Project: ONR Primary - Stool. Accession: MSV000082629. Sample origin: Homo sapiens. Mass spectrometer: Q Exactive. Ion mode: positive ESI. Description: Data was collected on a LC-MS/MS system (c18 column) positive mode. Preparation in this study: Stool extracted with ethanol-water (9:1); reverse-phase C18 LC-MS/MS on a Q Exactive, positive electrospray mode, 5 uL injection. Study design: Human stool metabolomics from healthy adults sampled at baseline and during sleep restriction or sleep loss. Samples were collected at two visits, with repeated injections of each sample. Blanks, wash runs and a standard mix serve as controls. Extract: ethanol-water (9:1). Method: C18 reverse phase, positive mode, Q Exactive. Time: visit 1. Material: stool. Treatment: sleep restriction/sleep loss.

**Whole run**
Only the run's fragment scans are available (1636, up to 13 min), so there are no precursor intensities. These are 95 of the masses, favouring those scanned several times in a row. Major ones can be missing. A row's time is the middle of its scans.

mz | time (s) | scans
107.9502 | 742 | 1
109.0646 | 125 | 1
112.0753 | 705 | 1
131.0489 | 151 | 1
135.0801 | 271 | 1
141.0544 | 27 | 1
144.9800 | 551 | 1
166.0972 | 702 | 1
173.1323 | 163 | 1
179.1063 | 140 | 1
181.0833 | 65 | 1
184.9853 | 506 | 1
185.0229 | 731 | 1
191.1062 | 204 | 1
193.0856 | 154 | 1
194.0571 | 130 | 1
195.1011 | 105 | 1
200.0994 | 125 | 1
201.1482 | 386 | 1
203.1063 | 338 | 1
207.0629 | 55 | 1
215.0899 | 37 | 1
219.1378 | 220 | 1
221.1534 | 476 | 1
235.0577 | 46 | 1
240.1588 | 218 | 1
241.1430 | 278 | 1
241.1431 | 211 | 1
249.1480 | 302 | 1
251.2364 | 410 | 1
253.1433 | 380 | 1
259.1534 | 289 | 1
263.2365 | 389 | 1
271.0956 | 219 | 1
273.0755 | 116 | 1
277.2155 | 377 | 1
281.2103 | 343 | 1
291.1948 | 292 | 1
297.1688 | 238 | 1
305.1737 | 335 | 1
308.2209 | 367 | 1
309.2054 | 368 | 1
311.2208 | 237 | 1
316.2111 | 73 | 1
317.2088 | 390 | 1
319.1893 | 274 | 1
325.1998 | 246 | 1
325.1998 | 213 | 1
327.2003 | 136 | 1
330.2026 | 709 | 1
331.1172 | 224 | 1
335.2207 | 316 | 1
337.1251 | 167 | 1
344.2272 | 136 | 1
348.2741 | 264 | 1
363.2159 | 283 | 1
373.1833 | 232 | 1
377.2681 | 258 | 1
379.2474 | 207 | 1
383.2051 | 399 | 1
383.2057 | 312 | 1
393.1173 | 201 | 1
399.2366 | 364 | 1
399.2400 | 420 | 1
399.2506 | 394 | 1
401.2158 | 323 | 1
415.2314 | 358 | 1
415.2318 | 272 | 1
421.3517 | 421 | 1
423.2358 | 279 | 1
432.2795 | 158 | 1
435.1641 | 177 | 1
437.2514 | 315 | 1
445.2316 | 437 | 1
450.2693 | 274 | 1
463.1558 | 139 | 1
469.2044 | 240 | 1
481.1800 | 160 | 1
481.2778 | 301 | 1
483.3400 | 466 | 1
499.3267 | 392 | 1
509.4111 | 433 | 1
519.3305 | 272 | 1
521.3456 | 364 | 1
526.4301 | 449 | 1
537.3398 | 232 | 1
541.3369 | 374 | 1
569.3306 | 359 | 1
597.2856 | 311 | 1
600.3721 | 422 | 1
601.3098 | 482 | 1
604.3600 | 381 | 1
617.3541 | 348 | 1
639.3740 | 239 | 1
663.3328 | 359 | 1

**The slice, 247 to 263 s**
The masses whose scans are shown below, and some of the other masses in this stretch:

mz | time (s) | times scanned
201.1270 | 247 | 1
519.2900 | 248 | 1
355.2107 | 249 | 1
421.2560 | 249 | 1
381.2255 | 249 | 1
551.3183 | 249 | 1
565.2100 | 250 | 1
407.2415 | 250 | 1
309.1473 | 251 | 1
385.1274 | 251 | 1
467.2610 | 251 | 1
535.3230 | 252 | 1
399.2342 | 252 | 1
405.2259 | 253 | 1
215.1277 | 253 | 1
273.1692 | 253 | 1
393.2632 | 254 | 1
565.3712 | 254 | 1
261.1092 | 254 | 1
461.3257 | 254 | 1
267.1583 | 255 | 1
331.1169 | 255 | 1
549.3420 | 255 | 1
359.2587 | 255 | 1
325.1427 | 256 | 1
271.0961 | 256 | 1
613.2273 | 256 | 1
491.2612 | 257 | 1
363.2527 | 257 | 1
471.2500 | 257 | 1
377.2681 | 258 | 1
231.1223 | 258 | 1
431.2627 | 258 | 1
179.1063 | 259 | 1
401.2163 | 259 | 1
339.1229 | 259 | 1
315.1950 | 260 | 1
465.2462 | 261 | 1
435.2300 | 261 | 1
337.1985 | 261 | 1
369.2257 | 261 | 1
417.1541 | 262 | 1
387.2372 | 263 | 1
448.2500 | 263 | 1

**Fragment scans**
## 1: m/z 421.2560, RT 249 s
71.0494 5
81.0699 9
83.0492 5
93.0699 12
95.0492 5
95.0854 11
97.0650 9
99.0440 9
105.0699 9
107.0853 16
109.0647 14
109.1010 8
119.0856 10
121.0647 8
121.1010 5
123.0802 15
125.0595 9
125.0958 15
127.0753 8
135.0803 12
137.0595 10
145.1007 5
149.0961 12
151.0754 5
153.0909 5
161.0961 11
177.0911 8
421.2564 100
Low-mass fragments fit 153.0909 C9H13O2+, 151.0754 C9H11O2+, 149.0961 C10H13O+, 145.1007 C11H13+, 127.0753 C7H11O2+, 125.0595 C7H9O2+, 121.0647 C8H9O+, 119.0856 C9H11+, 109.1010 C8H13+, 109.0647 C7H9O+, 107.0853 C8H11+, 105.0699 C8H9+, 99.0440 C5H7O2+, 97.0650 C6H9O+, 95.0854 C7H11+, 95.0492 C6H7O+, 93.0699 C7H9+, 83.0492 C5H7O+, 81.0699 C6H9+, 71.0494 C4H7O+. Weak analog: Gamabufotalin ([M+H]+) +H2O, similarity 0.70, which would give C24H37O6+.

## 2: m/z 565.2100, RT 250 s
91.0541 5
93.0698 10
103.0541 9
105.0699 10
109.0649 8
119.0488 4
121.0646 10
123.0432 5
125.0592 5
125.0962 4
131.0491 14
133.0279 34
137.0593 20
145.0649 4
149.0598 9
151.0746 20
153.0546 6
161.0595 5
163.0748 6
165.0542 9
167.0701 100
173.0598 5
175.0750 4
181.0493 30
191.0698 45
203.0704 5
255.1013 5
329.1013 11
Low-mass fragments fit 153.0546 C8H9O3+, 121.0646 C8H9O+, 109.0649 C7H9O+, 105.0699 C8H9+, 103.0541 C8H7+, 93.0698 C7H9+. Ranked ion formulas (unconfirmed): C18H38N4O14P+, score 0.12; C28H37O10S+, score 0.09; C29H33N4O6S+, score 0.08.

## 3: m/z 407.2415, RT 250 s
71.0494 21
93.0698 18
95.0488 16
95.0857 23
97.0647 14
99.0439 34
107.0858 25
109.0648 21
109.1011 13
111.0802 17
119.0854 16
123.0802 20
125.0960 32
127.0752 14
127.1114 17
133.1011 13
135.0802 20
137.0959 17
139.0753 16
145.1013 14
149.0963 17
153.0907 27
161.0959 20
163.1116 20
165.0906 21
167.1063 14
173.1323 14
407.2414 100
C23H35O6+ fits the precursor's mass; [M+H]+ of C23H34O6. Structure not assigned.
Peak formulas, by exact mass: 71.0494: C4H7O+; 93.0698: C7H9+; 95.0488: C6H7O+; 95.0857: C7H11+; 97.0647: C6H9O+; 99.0439: C5H7O2+; 107.0858: C8H11+; 109.0648: C7H9O+; 109.1011: C8H13+; 111.0802: C7H11O+; 119.0854: C9H11+; 127.0752: C7H11O2+; 127.1114: C8H15O+; 133.1011: C10H13+; 137.0959: C9H13O+; 139.0753: C8H11O2+; 145.1013: C11H13+; 149.0963: C10H13O+; 153.0907: C9H13O2+; 161.0959: C11H13O+; 163.1116: C11H15O+; 165.0906: C10H13O2+; 167.1063: C10H15O2+; 173.1323: C13H17+; 407.2414: C23H35O6+ (precursor)

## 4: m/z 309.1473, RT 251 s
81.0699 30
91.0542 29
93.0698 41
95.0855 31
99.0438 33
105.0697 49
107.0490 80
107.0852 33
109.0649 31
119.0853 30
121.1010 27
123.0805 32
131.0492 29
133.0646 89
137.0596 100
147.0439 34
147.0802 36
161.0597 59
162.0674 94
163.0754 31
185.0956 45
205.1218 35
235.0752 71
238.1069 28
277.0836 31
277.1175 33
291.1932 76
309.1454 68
Ion formula C20H21O3+; adduct and structure open.
Peak formulas, by exact mass: 81.0699: C6H9+; 91.0542: C7H7+; 93.0698: C7H9+; 95.0855: C7H11+; 99.0438: C5H7O2+; 105.0697: C8H9+; 107.0490: C7H7O+; 107.0852: C8H11+; 109.0649: C7H9O+; 119.0853: C9H11+ loss of C11H10O3; 131.0492: C9H7O+ loss of C11H14O2; 133.0646: C9H9O+ loss of C11H12O2; 137.0596: C8H9O2+ loss of C12H12O; 147.0439: C9H7O2+ loss of C11H14O; 147.0802: C10H11O+ loss of C10H10O2; 161.0597: C10H9O2+ loss of C10H12O; 162.0674: C10H10O2+•; 163.0754: C10H11O2+ loss of C10H10O; 185.0956: C13H13O+ loss of C7H8O2; 205.1218: C13H17O2+ loss of C7H4O; 235.0752: C16H11O2+ loss of C4H10O; 309.1454: C20H21O3+ (precursor)

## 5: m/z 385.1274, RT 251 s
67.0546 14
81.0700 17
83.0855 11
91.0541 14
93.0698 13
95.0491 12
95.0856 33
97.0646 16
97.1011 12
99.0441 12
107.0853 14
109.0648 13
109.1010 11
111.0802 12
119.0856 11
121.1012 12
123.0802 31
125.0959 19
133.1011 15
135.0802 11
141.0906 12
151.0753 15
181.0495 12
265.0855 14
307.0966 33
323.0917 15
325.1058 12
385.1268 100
C21H21O7+ fits the precursor's mass; [M+H]+ of C21H20O7. Structure not assigned.
Peak formulas, by exact mass: 67.0546: C5H7+; 81.0700: C6H9+; 83.0855: C6H11+; 91.0541: C7H7+; 93.0698: C7H9+; 95.0491: C6H7O+; 95.0856: C7H11+; 97.0646: C6H9O+; 97.1011: C7H13+; 99.0441: C5H7O2+; 107.0853: C8H11+; 109.0648: C7H9O+; 109.1010: C8H13+; 111.0802: C7H11O+; 119.0856: C9H11+; 133.1011: C10H13+; 141.0906: C8H13O2+; 151.0753: C9H11O2+; 181.0495: C9H9O4+; 265.0855: C17H13O3+ loss of C4H8O4; 307.0966: C19H15O4+ loss of C2H6O3; 323.0917: C19H15O5+ loss of C2H6O2; 325.1058: C19H17O5+ loss of C2H4O2; 385.1268: C21H21O7+ (precursor)

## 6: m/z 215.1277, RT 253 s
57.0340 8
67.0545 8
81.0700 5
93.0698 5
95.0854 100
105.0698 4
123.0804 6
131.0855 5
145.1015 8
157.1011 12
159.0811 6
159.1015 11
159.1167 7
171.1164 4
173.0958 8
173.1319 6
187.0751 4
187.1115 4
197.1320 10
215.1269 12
Likely formula C11H18O4 ([M+H]+, ion C11H19O4+).
Peak formulas, by exact mass: 57.0340: C3H5O+ loss of C8H14O3; 67.0545: C5H7+ loss of C6H12O4; 81.0700: C6H9+ loss of C5H10O4; 93.0698: C7H9+ loss of C4H10O4; 95.0854: C7H11+ loss of C4H8O4; 105.0698: C8H9+; 131.0855: C10H11+; 159.1015: C8H15O3+ loss of C3H4O; 215.1269: C11H19O4+ (precursor)

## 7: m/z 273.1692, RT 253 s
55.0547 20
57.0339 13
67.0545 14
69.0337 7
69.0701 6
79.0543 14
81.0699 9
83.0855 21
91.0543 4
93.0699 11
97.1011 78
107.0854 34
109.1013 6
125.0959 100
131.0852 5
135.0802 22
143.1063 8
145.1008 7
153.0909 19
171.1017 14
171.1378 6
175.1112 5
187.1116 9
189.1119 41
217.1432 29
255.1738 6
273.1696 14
Likely formula C14H24O5 ([M+H]+, ion C14H25O5+).
Peak formulas, by exact mass: 55.0547: C4H7+; 57.0339: C3H5O+; 67.0545: C5H7+; 69.0337: C4H5O+; 69.0701: C5H9+; 79.0543: C6H7+ loss of C8H18O5; 81.0699: C6H9+ loss of C8H16O5; 83.0855: C6H11+ loss of C8H14O5; 91.0543: C7H7+; 93.0699: C7H9+ loss of C7H16O5; 97.1011: C7H13+ loss of C7H12O5; 107.0854: C8H11+ loss of C6H14O5; 109.1013: C8H13+ loss of C6H12O5; 131.0852: C10H11+; 143.1063: C8H15O2+ loss of C6H10O3; 145.1008: C11H13+; 153.0909: C9H13O2+ loss of C5H12O3; 171.1017: C9H15O3+ loss of C5H10O2; 171.1378: C10H19O2+ loss of C4H6O3; 175.1112: C12H15O+; 187.1116: C13H15O+; 189.1119: C9H17O4+ loss of C5H8O; 217.1432: C11H21O4+ loss of C3H4O; 273.1696: C14H25O5+ (precursor)

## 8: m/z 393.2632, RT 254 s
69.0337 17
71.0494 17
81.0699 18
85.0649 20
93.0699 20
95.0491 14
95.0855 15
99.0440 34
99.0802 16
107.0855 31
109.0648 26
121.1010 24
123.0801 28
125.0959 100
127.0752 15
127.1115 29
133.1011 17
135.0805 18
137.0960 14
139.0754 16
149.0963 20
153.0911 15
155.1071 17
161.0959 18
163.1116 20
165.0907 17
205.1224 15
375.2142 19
Best ion formula, uncertain: C23H37O5+. Another ion of the same compound would help confirm this.
Peak formulas, by exact mass: 69.0337: C4H5O+; 71.0494: C4H7O+; 81.0699: C6H9+; 85.0649: C5H9O+; 93.0699: C7H9+; 95.0491: C6H7O+; 95.0855: C7H11+; 99.0440: C5H7O2+; 99.0802: C6H11O+; 107.0855: C8H11+; 109.0648: C7H9O+; 127.0752: C7H11O2+; 127.1115: C8H15O+; 133.1011: C10H13+; 137.0960: C9H13O+; 139.0754: C8H11O2+; 149.0963: C10H13O+; 153.0911: C9H13O2+; 155.1071: C9H15O2+; 161.0959: C11H13O+; 163.1116: C11H15O+; 165.0907: C10H13O2+; 205.1224: C13H17O2+ loss of C10H20O3

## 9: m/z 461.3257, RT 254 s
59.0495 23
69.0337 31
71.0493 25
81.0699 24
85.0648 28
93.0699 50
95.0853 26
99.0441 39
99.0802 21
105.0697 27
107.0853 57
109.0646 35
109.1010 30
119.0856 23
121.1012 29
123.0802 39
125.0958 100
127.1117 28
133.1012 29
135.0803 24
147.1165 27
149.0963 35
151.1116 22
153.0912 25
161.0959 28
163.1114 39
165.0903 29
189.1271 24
Ion formula C28H45O5+; adduct and structure open.
Peak formulas, by exact mass: 59.0495: C3H7O+; 69.0337: C4H5O+; 71.0493: C4H7O+; 81.0699: C6H9+; 85.0648: C5H9O+; 93.0699: C7H9+; 95.0853: C7H11+; 99.0441: C5H7O2+; 99.0802: C6H11O+; 105.0697: C8H9+; 107.0853: C8H11+; 109.0646: C7H9O+; 109.1010: C8H13+; 119.0856: C9H11+; 127.1117: C8H15O+; 133.1012: C10H13+; 147.1165: C11H15+; 149.0963: C10H13O+; 151.1116: C10H15O+; 153.0912: C9H13O2+; 161.0959: C11H13O+; 163.1114: C11H15O+; 165.0903: C10H13O2+; 189.1271: C13H17O+

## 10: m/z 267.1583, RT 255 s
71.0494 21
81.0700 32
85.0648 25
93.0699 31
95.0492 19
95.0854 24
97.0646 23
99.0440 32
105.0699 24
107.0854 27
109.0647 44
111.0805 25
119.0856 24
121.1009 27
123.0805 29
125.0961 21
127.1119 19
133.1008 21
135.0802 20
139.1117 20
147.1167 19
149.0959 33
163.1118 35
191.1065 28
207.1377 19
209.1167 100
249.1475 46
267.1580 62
Ion formula C15H23O4+; adduct and structure open.
Peak formulas, by exact mass: 71.0494: C4H7O+ loss of C11H16O3; 81.0700: C6H9+ loss of C9H14O4; 85.0648: C5H9O+ loss of C10H14O3; 93.0699: C7H9+ loss of C8H14O4; 95.0492: C6H7O+ loss of C9H16O3; 95.0854: C7H11+ loss of C8H12O4; 97.0646: C6H9O+ loss of C9H14O3; 99.0440: C5H7O2+ loss of C10H16O2; 105.0699: C8H9+ loss of C7H14O4; 107.0854: C8H11+ loss of C7H12O4; 109.0647: C7H9O+ loss of C8H14O3; 111.0805: C7H11O+ loss of C8H12O3; 119.0856: C9H11+ loss of C6H12O4; 127.1119: C8H15O+ loss of C7H8O3; 133.1008: C10H13+ loss of C5H10O4; 139.1117: C9H15O+ loss of C6H8O3; 147.1167: C11H15+ loss of C4H8O4; 149.0959: C10H13O+ loss of C5H10O3; 163.1118: C11H15O+ loss of C4H8O3; 191.1065: C12H15O2+ loss of C3H8O2; 207.1377: C13H19O2+ loss of C2H4O2; 209.1167: C12H17O3+ loss of C3H6O; 249.1475: C15H21O3+ loss of H2O; 267.1580: C15H23O4+ (precursor)

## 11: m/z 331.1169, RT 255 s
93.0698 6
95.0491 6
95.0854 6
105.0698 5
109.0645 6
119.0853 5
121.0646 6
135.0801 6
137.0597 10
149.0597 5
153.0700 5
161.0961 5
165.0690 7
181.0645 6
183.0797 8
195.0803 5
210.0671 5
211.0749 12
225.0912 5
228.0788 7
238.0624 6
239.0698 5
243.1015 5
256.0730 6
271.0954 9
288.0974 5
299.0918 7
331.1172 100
Likely formula C18H18O6 ([M+H]+, ion C18H19O6+).
Peak formulas, by exact mass: 93.0698: C7H9+; 95.0491: C6H7O+; 95.0854: C7H11+; 105.0698: C8H9+; 109.0645: C7H9O+; 119.0853: C9H11+; 121.0646: C8H9O+; 137.0597: C8H9O2+ loss of C10H10O4; 149.0597: C9H9O2+ loss of C9H10O4; 153.0700: C12H9+ loss of C6H10O6; 161.0961: C11H13O+ loss of C7H6O5; 165.0690: C13H9+ loss of C5H10O6; 181.0645: C13H9O+ loss of C5H10O5; 183.0797: C13H11O+ loss of C5H8O5; 195.0803: C14H11O+ loss of C4H8O5; 210.0671: C14H10O2+•; 211.0749: C14H11O2+ loss of C4H8O4; 225.0912: C15H13O2+ loss of C3H6O4; 228.0788: C14H12O3+•; 238.0624: C15H10O3+•; 239.0698: C15H11O3+ loss of C3H8O3; 243.1015: C15H15O3+ loss of C3H4O3; 256.0730: C15H12O4+•; 271.0954: C16H15O4+ loss of C2H4O2; 299.0918: C17H15O5+ loss of CH4O; 331.1172: C18H19O6+ (precursor)

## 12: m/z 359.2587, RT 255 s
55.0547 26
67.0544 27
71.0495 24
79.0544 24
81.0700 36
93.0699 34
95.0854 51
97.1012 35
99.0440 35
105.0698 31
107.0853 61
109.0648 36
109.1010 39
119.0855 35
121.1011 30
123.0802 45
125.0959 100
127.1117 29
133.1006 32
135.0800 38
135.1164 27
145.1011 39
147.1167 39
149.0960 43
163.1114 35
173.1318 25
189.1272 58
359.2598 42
Best ion formula, uncertain: C23H35O3+.
Peak formulas, by exact mass: 55.0547: C4H7+; 67.0544: C5H7+; 71.0495: C4H7O+; 79.0544: C6H7+; 81.0700: C6H9+; 93.0699: C7H9+; 95.0854: C7H11+; 97.1012: C7H13+; 99.0440: C5H7O2+; 105.0698: C8H9+; 107.0853: C8H11+; 109.0648: C7H9O+; 109.1010: C8H13+; 119.0855: C9H11+; 127.1117: C8H15O+; 133.1006: C10H13+; 135.1164: C10H15+; 145.1011: C11H13+; 147.1167: C11H15+; 149.0960: C10H13O+; 163.1114: C11H15O+ loss of C12H20O2; 173.1318: C13H17+ loss of C10H18O3; 189.1272: C13H17O+ loss of C10H18O2; 359.2598: C23H35O3+ (precursor)

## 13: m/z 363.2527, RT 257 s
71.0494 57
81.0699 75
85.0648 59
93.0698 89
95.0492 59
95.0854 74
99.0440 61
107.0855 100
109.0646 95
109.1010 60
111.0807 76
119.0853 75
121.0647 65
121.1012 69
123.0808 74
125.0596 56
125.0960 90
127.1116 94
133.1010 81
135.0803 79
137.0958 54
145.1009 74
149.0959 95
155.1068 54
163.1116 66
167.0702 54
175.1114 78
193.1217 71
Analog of 5-(1,2,4a,5-tetramethyl-7-oxo-3,4,8,8a-tetrahydro-2H-naphthalen-1-yl)-3-methylpentanoic acid (CC1=CC(=O)CC2C1(C)CCC(C)C2(C)CCC(C)CC(=O)O); mass difference +42.0106, +C2H2O. Ion C22H35O4+, neutral C22H34O4. The formula is firmer than the structure.
Peak formulas, by exact mass: 81.0699: C6H9+; 85.0648: C5H9O+; 93.0698: C7H9+; 95.0492: C6H7O+; 95.0854: C7H11+; 107.0855: C8H11+; 109.0646: C7H9O+; 109.1010: C8H13+; 111.0807: C7H11O+; 119.0853: C9H11+; 121.0647: C8H9O+; 125.0596: C7H9O2+; 133.1010: C10H13+; 137.0958: C9H13O+; 145.1009: C11H13+; 149.0959: C10H13O+; 163.1116: C11H15O+; 175.1114: C12H15O+ loss of C10H20O3; 193.1217: C12H17O2+ loss of C10H18O2

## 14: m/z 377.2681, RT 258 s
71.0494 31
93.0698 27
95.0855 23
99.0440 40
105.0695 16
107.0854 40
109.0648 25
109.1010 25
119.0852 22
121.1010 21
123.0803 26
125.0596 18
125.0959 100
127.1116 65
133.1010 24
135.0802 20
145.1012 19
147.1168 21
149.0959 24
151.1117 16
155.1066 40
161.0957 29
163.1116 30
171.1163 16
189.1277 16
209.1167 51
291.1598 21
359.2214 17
Best ion formula, uncertain: C23H37O4+. Another ion of the same compound would help confirm this.
Peak formulas, by exact mass: 71.0494: C4H7O+; 93.0698: C7H9+; 95.0855: C7H11+; 99.0440: C5H7O2+; 105.0695: C8H9+; 107.0854: C8H11+; 109.0648: C7H9O+; 109.1010: C8H13+; 119.0852: C9H11+; 125.0596: C7H9O2+; 127.1116: C8H15O+; 133.1010: C10H13+; 145.1012: C11H13+; 147.1168: C11H15+; 149.0959: C10H13O+; 151.1117: C10H15O+; 155.1066: C9H15O2+; 161.0957: C11H13O+; 163.1116: C11H15O+; 171.1163: C13H15+; 189.1277: C13H17O+ loss of C10H20O3; 209.1167: C12H17O3+ loss of C11H20O; 291.1598: C17H23O4+ loss of C6H14

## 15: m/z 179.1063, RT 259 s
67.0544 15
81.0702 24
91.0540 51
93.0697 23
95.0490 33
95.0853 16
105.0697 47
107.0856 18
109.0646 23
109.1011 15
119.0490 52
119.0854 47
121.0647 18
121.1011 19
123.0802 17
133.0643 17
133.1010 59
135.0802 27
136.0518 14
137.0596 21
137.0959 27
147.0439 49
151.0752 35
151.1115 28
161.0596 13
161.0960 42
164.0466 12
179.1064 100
Likely formula C11H14O2 ([M+H]+, ion C11H15O2+).
Peak formulas, by exact mass: 67.0544: C5H7+ loss of C6H8O2; 81.0702: C6H9+ loss of C5H6O2; 91.0540: C7H7+ loss of C4H8O2; 93.0697: C7H9+ loss of C4H6O2; 95.0490: C6H7O+ loss of C5H8O; 95.0853: C7H11+ loss of C4H4O2; 105.0697: C8H9+ loss of C3H6O2; 107.0856: C8H11+ loss of C3H4O2; 109.0646: C7H9O+ loss of C4H6O; 109.1011: C8H13+ loss of C3H2O2; 119.0490: C8H7O+ loss of C3H8O; 119.0854: C9H11+ loss of C2H4O2; 121.0647: C8H9O+ loss of C3H6O; 133.0643: C9H9O+ loss of C2H6O; 133.1010: C10H13+ loss of CH2O2; 136.0518: C8H8O2+•; 137.0596: C8H9O2+ loss of C3H6; 137.0959: C9H13O+ loss of C2H2O; 151.0752: C9H11O2+ loss of C2H4; 151.1115: C10H15O+ loss of CO; 161.0960: C11H13O+ loss of H2O; 179.1064: C11H15O2+ (precursor)

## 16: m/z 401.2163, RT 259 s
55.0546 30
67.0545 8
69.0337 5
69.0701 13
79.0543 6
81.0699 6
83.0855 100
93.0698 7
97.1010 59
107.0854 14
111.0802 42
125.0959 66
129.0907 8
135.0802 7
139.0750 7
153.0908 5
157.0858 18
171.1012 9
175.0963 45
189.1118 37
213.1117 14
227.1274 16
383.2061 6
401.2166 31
Best ion formula, uncertain: C20H33O8+.
Peak formulas, by exact mass: 55.0546: C4H7+; 67.0545: C5H7+; 69.0337: C4H5O+; 69.0701: C5H9+; 79.0543: C6H7+; 81.0699: C6H9+; 83.0855: C6H11+; 93.0698: C7H9+; 97.1010: C7H13+; 107.0854: C8H11+; 111.0802: C7H11O+; 129.0907: C7H13O2+; 139.0750: C8H11O2+; 153.0908: C9H13O2+; 157.0858: C8H13O3+; 171.1012: C9H15O3+; 175.0963: C8H15O4+; 189.1118: C9H17O4+; 213.1117: C11H17O4+ loss of C9H16O4; 227.1274: C12H19O4+ loss of C8H14O4; 383.2061: C20H31O7+ loss of H2O; 401.2166: C20H33O8+ (precursor)

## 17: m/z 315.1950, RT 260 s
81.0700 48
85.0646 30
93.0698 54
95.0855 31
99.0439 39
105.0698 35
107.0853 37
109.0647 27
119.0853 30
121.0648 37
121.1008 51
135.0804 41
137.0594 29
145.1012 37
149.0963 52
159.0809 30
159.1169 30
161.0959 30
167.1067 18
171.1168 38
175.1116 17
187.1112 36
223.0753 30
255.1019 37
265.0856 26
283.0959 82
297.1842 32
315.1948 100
Likely formula C20H26O3 ([M+H]+, ion C20H27O3+).
Peak formulas, by exact mass: 81.0700: C6H9+; 85.0646: C5H9O+; 93.0698: C7H9+; 95.0855: C7H11+; 99.0439: C5H7O2+; 105.0698: C8H9+; 107.0853: C8H11+; 109.0647: C7H9O+; 119.0853: C9H11+ loss of C11H16O3; 121.0648: C8H9O+ loss of C12H18O2; 137.0594: C8H9O2+ loss of C12H18O; 145.1012: C11H13+ loss of C9H14O3; 149.0963: C10H13O+ loss of C10H14O2; 159.0809: C11H11O+ loss of C9H16O2; 159.1169: C12H15+ loss of C8H12O3; 161.0959: C11H13O+ loss of C9H14O2; 167.1067: C10H15O2+ loss of C10H12O; 171.1168: C13H15+ loss of C7H12O3; 175.1116: C12H15O+ loss of C8H12O2; 187.1112: C13H15O+ loss of C7H12O2; 297.1842: C20H25O2+ loss of H2O; 315.1948: C20H27O3+ (precursor)
Chance of each structure for C20H26O3 [M+H]+: 4-Oxoretinoic acid, CC(C=CC1=C(C)C(=O)CCC1(C)C)=CC=CC(C)=CC(=O)O, p=0.17; 4-Oxo-13-cis-retinoate, CC(C=CC1=C(C)CCC(=O)C1(C)C)=CC=CC(C)=CC(=O)O, p=0.04; DACP analog of retinoic acid, CC(=O)C1=C(C=CC(C)=CC=CC(C)=CC(=O)O)C(C)(C)CC1, p=0.03; none of these, p=0.76

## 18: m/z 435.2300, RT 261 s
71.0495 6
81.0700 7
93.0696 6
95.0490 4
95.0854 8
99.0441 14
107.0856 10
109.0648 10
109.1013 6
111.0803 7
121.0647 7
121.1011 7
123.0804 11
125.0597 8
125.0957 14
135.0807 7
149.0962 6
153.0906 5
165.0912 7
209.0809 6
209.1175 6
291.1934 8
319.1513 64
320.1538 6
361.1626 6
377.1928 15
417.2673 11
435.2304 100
Low-mass fragments fit 165.0912 C10H13O2+, 149.0962 C10H13O+, 125.0597 C7H9O2+, 121.0647 C8H9O+, 111.0803 C7H11O+, 109.1013 C8H13+, 109.0648 C7H9O+, 107.0856 C8H11+, 99.0441 C5H7O2+, 95.0854 C7H11+, 95.0490 C6H7O+, 93.0696 C7H9+, 81.0700 C6H9+, 71.0495 C4H7O+. Ranked ion formulas (unconfirmed): C23H35N2O4S+, score 0.25.

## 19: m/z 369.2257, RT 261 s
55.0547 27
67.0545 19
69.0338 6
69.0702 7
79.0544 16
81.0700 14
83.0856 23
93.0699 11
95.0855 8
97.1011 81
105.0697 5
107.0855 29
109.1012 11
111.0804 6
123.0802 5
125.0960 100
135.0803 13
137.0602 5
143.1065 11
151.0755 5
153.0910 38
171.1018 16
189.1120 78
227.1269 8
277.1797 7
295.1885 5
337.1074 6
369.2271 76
Ion formula C20H33O6+; adduct and structure open.
Peak formulas, by exact mass: 55.0547: C4H7+; 67.0545: C5H7+; 69.0338: C4H5O+; 69.0702: C5H9+; 79.0544: C6H7+; 81.0700: C6H9+; 83.0856: C6H11+; 93.0699: C7H9+; 95.0855: C7H11+; 97.1011: C7H13+; 105.0697: C8H9+; 107.0855: C8H11+; 109.1012: C8H13+; 111.0804: C7H11O+; 137.0602: C8H9O2+; 143.1065: C8H15O2+; 151.0755: C9H11O2+; 153.0910: C9H13O2+; 171.1018: C9H15O3+ loss of C11H18O3; 189.1120: C9H17O4+ loss of C11H16O2; 227.1269: C12H19O4+ loss of C8H14O2; 277.1797: C17H25O3+ loss of C3H8O3; 369.2271: C20H33O6+ (precursor)

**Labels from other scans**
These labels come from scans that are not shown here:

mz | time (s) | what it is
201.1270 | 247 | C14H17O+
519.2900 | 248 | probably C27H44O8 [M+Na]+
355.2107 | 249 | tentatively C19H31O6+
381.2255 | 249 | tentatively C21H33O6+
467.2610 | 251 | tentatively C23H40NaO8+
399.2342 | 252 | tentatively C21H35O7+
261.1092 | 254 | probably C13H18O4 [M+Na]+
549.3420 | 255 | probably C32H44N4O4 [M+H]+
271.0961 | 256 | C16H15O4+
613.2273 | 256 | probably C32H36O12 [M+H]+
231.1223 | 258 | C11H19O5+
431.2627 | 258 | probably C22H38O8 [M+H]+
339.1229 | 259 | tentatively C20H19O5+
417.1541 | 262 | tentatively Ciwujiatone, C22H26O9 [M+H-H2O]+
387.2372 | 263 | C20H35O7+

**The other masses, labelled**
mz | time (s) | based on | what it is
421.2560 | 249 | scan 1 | unlabelled
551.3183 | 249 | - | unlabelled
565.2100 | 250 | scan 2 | unlabelled
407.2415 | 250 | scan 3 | probably C23H34O6 [M+H]+
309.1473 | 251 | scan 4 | C20H21O3+
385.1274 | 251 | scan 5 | probably C21H20O7 [M+H]+
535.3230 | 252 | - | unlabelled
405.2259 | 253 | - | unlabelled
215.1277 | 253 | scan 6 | probably C11H18O4 [M+H]+
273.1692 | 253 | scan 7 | probably C14H24O5 [M+H]+
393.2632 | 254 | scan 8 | tentatively C23H37O5+
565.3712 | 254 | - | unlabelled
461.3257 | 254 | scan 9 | C28H45O5+
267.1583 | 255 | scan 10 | C15H23O4+
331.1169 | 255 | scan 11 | probably C18H18O6 [M+H]+
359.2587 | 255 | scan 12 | tentatively C23H35O3+
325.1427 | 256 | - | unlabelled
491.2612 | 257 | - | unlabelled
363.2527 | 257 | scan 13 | C22H35O4+
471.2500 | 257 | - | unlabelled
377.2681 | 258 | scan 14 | tentatively C23H37O4+
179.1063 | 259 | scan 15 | probably C11H14O2 [M+H]+
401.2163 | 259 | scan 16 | tentatively C20H33O8+
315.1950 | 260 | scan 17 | probably C20H26O3 [M+H]+
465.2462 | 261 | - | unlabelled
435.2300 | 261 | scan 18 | unlabelled
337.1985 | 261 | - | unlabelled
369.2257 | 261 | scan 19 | C20H33O6+
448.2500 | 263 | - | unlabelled